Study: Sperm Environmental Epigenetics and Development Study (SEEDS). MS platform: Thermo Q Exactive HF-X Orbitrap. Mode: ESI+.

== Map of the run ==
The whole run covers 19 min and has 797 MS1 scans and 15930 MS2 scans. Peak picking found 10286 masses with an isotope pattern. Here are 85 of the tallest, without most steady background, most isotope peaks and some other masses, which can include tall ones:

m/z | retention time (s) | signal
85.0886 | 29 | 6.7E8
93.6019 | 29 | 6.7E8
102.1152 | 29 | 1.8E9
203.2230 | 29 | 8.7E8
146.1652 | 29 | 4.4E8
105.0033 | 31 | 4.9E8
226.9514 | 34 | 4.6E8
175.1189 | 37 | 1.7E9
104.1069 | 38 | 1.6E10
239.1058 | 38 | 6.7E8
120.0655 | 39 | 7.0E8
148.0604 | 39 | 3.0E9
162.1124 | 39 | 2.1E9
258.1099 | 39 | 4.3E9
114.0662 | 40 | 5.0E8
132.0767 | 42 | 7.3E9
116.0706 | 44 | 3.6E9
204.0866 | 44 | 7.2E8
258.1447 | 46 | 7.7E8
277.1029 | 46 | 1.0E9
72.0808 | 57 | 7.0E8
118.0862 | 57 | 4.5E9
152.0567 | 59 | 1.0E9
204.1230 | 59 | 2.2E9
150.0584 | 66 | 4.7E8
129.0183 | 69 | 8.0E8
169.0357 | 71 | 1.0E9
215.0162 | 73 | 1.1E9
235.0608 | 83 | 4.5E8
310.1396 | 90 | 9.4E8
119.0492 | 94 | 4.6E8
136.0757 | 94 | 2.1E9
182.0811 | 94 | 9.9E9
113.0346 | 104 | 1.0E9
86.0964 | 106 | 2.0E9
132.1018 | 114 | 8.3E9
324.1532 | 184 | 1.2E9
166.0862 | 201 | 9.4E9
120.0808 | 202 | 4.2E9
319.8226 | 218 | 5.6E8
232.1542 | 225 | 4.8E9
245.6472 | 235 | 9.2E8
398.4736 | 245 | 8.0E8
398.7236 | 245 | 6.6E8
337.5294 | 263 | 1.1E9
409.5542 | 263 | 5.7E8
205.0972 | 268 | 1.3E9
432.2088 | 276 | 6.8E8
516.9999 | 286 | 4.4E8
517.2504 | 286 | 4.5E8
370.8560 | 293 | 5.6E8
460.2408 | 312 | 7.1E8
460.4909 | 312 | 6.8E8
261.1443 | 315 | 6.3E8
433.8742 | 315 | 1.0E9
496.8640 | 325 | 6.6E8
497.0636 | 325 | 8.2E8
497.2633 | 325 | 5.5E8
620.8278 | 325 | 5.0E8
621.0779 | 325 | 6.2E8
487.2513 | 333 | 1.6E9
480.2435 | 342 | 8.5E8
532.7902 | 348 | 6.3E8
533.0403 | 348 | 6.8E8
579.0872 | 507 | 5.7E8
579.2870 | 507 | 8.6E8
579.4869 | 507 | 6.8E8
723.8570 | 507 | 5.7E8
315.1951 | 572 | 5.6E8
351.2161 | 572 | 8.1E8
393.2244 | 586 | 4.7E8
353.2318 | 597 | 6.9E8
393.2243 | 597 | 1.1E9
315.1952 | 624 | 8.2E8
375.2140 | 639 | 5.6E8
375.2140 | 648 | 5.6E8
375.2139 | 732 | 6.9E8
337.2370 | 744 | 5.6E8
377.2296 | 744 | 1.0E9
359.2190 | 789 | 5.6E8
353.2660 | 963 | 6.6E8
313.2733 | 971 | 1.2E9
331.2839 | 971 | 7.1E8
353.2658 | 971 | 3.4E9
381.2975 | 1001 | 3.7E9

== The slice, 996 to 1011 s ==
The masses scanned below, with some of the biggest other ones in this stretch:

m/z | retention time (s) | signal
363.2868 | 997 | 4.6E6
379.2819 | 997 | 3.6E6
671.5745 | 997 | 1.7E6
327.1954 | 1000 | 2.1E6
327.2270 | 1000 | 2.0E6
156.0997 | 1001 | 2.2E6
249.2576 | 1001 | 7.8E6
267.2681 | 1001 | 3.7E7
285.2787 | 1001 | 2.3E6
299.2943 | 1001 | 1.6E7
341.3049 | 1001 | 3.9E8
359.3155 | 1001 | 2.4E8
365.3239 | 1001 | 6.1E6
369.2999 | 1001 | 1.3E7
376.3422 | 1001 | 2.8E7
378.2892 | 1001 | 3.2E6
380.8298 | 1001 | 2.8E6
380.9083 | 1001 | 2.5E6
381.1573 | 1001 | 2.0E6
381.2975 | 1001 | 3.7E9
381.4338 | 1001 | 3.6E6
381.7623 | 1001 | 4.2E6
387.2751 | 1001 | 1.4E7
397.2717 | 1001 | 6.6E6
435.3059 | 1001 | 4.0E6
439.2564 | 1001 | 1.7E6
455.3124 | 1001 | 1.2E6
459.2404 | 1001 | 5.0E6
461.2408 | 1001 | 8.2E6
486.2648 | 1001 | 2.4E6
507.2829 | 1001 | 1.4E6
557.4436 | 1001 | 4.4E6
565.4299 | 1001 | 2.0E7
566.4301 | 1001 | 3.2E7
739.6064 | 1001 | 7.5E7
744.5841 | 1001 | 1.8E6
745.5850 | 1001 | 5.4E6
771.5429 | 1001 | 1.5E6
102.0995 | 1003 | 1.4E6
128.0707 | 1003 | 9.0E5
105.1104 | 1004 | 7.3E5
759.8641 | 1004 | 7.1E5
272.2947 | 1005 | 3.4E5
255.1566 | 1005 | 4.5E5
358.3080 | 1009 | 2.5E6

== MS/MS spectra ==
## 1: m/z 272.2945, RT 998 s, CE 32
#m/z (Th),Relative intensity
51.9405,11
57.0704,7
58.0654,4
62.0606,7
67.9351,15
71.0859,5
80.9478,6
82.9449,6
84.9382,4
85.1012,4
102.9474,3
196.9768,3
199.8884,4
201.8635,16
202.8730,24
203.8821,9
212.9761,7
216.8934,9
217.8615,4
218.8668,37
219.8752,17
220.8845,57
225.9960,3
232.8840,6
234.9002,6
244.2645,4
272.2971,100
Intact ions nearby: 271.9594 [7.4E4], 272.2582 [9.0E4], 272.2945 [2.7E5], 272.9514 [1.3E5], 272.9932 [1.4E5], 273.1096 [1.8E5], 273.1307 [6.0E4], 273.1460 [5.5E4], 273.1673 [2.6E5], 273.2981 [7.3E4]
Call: Likely inorganic or metal-containing ion. The spectrum may be mixed.

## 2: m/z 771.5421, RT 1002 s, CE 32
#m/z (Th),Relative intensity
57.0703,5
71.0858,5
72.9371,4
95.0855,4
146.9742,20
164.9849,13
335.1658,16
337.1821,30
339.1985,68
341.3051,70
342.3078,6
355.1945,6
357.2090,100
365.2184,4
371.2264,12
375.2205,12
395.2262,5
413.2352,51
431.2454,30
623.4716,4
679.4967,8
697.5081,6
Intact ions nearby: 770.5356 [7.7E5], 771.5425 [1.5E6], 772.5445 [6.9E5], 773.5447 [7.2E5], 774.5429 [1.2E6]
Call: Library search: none. No formula scored well. Small ions: 71.0858 C5H11+, 57.0703 C4H9+.

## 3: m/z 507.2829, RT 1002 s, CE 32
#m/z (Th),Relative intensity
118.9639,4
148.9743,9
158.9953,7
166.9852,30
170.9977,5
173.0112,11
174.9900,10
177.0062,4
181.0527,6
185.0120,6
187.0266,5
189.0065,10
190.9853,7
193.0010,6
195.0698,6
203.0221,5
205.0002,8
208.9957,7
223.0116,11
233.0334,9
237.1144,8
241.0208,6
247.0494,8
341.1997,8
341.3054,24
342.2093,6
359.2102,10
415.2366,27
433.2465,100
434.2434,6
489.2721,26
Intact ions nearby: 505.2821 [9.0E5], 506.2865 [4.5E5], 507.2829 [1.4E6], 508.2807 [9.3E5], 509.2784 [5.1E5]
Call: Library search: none. Ranked ion formulas (unconfirmed): C23H44N2O8P+ 0.16. Precursor loses H2O to 489.2721.

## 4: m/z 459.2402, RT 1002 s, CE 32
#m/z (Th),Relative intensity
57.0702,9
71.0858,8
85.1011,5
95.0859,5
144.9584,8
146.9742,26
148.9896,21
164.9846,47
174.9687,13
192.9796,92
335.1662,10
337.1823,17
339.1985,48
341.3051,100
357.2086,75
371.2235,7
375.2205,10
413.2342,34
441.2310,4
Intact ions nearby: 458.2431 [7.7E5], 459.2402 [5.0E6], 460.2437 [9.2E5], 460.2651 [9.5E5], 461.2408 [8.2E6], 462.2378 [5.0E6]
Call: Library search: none. No formula scored well. Precursor loses CH2O2 to 413.2342. Small ions: 85.1011 C6H13+, 71.0858 C5H11+, 57.0702 C4H9+.

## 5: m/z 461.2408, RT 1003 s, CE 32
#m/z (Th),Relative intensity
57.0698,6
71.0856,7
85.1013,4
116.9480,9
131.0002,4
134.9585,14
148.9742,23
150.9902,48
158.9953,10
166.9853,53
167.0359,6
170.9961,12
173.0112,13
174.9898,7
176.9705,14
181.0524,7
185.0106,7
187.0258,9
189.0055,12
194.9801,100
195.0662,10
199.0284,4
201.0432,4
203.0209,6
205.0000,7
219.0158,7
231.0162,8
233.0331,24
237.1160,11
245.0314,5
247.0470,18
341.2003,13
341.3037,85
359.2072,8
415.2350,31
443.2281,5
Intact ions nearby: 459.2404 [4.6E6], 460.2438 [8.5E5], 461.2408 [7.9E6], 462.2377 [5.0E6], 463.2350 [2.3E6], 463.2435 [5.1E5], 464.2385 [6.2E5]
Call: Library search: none. No formula scored well. Precursor loses CH2O2 to 415.2350. Small ions: 71.0856 C5H11+, 57.0698 C4H9+.

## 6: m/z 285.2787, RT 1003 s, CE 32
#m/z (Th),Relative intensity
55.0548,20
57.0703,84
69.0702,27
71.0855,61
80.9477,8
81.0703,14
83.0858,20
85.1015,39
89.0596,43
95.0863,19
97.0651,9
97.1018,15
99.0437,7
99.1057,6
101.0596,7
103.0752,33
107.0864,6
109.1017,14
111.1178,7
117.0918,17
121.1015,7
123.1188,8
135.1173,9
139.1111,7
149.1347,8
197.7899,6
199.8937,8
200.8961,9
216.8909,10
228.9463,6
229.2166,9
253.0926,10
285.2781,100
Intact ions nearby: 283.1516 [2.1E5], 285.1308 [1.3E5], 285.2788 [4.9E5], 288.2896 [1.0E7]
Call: Tentatively stearic acid, CCCCCCCCCCCCCCCCCC(=O)O or a related isomer (C18H36O2, [M+H]+). Class: Fatty Acyls.
Peaks: 55.0548 = C4H7+; 57.0703 = C4H9+; 69.0702 = C5H9+; 71.0855 = C5H11+; 81.0703 = C6H9+; 83.0858 = C6H11+; 85.1015 = C6H13+; 95.0863 = C7H11+; 97.0651 = C6H9O+; 97.1018 = C7H13+; 101.0596 = C5H9O2+; 103.0752 = C5H11O2+; 107.0864 = C8H11+; 109.1017 = C8H13+; 111.1178 = C8H15+; 117.0918 = C6H13O2+; 121.1015 = C9H13+; 135.1173 = C10H15+; 139.1111 = C9H15O+; 229.2166 = C14H29O2+; 285.2781 = C18H37O2+ (precursor)

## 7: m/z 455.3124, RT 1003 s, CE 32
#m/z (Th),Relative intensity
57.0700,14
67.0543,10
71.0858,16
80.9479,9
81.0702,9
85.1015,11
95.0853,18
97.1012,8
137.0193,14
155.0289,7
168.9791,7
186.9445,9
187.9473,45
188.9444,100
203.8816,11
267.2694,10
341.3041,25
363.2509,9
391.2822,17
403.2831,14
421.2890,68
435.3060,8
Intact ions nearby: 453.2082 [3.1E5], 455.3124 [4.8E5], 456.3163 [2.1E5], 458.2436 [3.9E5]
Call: Tentative composition C27H44NaO4+. This ion alone may not settle the call. Much of the strong signal is not assigned to this ion.

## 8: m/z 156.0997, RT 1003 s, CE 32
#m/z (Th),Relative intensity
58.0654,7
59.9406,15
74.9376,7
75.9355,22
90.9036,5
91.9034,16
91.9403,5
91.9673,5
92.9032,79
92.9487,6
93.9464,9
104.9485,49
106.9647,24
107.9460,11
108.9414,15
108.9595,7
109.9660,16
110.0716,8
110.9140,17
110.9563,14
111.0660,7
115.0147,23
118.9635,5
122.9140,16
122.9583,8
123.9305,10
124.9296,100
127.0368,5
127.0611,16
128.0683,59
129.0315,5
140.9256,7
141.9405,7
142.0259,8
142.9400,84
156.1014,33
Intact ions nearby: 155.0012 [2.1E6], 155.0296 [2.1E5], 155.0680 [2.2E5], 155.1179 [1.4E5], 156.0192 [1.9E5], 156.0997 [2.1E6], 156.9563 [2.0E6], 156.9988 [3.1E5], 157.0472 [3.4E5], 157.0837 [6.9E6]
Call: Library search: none. No formula scored well. Precursor loses C2H4 to 128.0683. Small ions: 111.0660 C4H7N4+, 110.0716 C5H8N3+, 58.0654 C3H8N+.

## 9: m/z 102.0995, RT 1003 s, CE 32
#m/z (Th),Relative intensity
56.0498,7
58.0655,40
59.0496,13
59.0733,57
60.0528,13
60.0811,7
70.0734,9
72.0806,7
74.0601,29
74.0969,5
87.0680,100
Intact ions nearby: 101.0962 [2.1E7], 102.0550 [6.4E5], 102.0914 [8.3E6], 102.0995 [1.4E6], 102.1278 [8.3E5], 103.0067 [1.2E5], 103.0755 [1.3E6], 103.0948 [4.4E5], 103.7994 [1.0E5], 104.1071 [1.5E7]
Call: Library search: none. No formula scored well. The spectrum may be mixed.

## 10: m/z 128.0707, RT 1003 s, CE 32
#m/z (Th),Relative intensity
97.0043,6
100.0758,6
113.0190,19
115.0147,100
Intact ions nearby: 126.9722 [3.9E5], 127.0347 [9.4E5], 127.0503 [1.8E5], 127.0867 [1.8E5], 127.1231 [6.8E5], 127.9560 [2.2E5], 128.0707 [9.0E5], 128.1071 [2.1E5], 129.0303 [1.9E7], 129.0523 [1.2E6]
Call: Tentative composition C6H10NO2+. This spectrum alone may not be enough to confirm it. Much of the strong signal is not assigned to this ion.

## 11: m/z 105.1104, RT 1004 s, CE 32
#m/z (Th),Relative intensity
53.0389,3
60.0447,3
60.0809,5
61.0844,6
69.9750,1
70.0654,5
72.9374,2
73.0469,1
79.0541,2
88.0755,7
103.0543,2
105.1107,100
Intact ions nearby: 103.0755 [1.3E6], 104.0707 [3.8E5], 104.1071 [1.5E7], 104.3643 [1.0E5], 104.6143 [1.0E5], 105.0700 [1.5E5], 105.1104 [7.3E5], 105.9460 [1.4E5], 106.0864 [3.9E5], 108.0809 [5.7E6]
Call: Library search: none. No formula scored well.

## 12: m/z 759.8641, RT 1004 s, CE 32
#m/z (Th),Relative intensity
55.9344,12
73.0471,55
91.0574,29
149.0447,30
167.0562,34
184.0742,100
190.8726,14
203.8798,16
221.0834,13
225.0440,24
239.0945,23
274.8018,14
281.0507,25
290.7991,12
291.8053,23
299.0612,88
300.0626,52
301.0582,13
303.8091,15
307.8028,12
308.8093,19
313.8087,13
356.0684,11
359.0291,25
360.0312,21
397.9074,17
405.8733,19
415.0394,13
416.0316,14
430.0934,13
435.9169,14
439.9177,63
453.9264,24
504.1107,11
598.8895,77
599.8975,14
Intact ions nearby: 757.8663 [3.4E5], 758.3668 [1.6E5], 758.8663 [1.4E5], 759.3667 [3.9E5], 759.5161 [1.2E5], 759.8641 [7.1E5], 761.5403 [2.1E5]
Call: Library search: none. No formula scored well. Small ions: 167.0562 C6H7N4O2+, 149.0447 C5H9O5+.

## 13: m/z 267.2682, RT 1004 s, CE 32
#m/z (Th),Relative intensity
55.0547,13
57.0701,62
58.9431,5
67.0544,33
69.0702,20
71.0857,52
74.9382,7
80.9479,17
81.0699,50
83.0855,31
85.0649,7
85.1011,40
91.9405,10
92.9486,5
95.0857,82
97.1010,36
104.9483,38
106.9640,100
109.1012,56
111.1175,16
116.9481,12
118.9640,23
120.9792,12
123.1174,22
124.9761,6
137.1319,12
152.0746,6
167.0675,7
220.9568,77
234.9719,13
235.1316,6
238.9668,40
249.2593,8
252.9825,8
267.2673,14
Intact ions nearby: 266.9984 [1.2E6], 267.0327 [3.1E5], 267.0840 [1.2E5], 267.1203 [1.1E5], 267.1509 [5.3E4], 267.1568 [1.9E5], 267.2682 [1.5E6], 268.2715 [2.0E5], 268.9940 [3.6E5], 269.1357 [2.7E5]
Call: Appears at about the same time as scan 6, and the two masses fit one molecule, C18H36O2, as [M+H]+ there and [M+H-H2O]+ here. That would make the ion C18H35O+.
Peaks: 55.0547 = C4H7+; 57.0701 = C4H9+; 67.0544 = C5H7+; 69.0702 = C5H9+; 71.0857 = C5H11+; 81.0699 = C6H9+; 83.0855 = C6H11+; 85.0649 = C5H9O+; 85.1011 = C6H13+; 95.0857 = C7H11+; 97.1010 = C7H13+; 109.1012 = C8H13+; 111.1175 = C8H15+; 123.1174 = C9H15+; 137.1319 = C10H17+; 267.2673 = C18H35O+ (precursor)

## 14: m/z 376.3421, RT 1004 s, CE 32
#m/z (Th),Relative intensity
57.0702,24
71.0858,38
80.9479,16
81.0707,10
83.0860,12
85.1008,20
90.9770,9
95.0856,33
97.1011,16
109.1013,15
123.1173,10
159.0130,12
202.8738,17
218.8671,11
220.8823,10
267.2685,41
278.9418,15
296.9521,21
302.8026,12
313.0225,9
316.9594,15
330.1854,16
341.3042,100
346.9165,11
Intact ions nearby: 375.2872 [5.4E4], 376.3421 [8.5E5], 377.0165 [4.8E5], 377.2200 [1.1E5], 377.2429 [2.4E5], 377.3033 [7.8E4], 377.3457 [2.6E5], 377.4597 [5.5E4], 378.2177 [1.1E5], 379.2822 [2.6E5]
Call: A weak lead: MG 18:0, C21H42O4, [M+NH4]+.
Peaks: 57.0702 = C4H9+; 71.0858 = C5H11+; 81.0707 = C6H9+; 83.0860 = C6H11+; 85.1008 = C6H13+; 95.0856 = C7H11+; 97.1011 = C7H13+; 109.1013 = C8H13+; 123.1173 = C9H15+; 267.2685 = C18H35O+; 341.3042 = C21H41O3+

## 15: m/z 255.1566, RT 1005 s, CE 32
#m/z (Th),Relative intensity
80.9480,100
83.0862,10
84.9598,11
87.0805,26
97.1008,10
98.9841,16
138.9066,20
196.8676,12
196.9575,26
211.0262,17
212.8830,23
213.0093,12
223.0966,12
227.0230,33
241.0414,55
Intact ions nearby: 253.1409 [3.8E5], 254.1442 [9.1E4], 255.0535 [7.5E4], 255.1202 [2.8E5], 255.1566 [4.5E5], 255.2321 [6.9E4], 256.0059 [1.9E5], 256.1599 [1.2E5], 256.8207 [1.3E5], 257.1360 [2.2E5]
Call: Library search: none. No formula scored well. Small ions: 97.1008 C7H13+, 87.0805 C5H11O+, 83.0862 C6H11+.

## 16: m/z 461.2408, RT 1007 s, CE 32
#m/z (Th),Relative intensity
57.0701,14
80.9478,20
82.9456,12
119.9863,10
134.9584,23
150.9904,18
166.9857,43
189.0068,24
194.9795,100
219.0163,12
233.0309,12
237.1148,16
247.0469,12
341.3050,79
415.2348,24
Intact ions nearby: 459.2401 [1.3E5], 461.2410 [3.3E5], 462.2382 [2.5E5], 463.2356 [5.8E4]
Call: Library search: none. No formula scored well. Precursor loses CH2O2 to 415.2348. Small ions: 57.0701 C4H9+.

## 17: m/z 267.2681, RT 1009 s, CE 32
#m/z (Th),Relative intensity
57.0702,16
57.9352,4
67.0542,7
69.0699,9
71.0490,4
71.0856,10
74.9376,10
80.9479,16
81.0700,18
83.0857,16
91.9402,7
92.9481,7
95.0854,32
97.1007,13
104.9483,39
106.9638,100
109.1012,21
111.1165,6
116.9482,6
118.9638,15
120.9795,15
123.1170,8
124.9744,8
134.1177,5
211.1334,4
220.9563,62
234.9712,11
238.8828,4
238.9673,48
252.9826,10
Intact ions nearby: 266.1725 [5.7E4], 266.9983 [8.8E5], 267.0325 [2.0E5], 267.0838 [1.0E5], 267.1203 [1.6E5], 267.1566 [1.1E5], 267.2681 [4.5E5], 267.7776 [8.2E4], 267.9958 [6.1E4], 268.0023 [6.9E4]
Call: Appears at about the same time as scan 6, and together they fit one molecule, C18H36O2, as [M+H]+ there and [M+H-H2O]+ here. The ion is then C18H35O+.

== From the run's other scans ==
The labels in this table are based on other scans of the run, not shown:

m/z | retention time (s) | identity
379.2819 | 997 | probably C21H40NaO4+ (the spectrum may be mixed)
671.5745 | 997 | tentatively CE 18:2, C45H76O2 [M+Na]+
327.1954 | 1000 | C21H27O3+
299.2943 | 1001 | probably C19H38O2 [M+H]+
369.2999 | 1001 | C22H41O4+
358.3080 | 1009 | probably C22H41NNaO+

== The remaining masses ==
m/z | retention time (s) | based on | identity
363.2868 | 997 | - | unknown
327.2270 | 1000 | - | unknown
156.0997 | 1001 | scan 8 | unknown
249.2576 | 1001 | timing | probably [M+H-2H2O]+ of the molecule that gives 285.2787 (tentatively stearic acid or an isomer)
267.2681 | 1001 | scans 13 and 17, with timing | probably [M+H-H2O]+ of the molecule that gives 285.2787 (tentatively stearic acid or an isomer)
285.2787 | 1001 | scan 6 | tentatively stearic acid or an isomer, C18H36O2 [M+H]+
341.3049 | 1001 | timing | probably [M+H-H2O]+ of the molecule that gives 376.3422 (tentatively MG 18:0)
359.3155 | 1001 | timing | probably [M+H]+ of the molecule that gives 376.3422 (tentatively MG 18:0)
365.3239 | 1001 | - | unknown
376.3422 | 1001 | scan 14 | tentatively MG 18:0, C21H42O4 [M+NH4]+
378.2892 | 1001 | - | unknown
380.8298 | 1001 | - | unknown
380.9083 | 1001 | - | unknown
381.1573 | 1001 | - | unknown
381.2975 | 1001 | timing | probably [M+Na]+ of the molecule that gives 376.3422 (tentatively MG 18:0)
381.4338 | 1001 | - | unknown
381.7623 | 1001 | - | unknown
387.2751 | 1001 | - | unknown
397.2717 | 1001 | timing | probably [M+K]+ of the molecule that gives 376.3422 (tentatively MG 18:0)
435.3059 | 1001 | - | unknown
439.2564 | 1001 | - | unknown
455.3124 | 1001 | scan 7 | tentatively C27H44NaO4+ (the spectrum may be mixed)
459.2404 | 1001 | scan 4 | unknown
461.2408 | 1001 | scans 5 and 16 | unknown
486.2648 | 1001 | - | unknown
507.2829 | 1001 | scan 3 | unknown
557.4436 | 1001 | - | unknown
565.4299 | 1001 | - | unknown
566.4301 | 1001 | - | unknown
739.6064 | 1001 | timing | probably [2M+Na]+ of the molecule that gives 376.3422 (tentatively MG 18:0)
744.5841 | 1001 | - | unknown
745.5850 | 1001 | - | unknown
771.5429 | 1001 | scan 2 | unknown
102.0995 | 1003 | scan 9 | unknown
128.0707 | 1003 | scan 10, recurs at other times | tentatively C6H10NO2+ (the spectrum may be mixed) (perhaps background, or a peak's tail)
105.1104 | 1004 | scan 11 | unknown
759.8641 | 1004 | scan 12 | unknown
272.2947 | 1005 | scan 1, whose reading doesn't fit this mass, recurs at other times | unknown (perhaps background, or a peak's tail)
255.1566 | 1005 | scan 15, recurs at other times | unknown (perhaps background, or a peak's tail)

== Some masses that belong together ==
- At 1001 s, 6 masses probably come from one molecule, tentatively MG 18:0 (C21H42O4): 376.3422 [M+NH4]+, 359.3155 [M+H]+, 381.2975 [M+Na]+, 397.2717 [M+K]+, 341.3049 [M+H-H2O]+ and 739.6064 [2M+Na]+.
- At 1001 s, 3 masses probably come from one molecule, tentatively stearic acid or an isomer (C18H36O2): 285.2787 [M+H]+, 267.2681 [M+H-H2O]+ and 249.2576 [M+H-2H2O]+.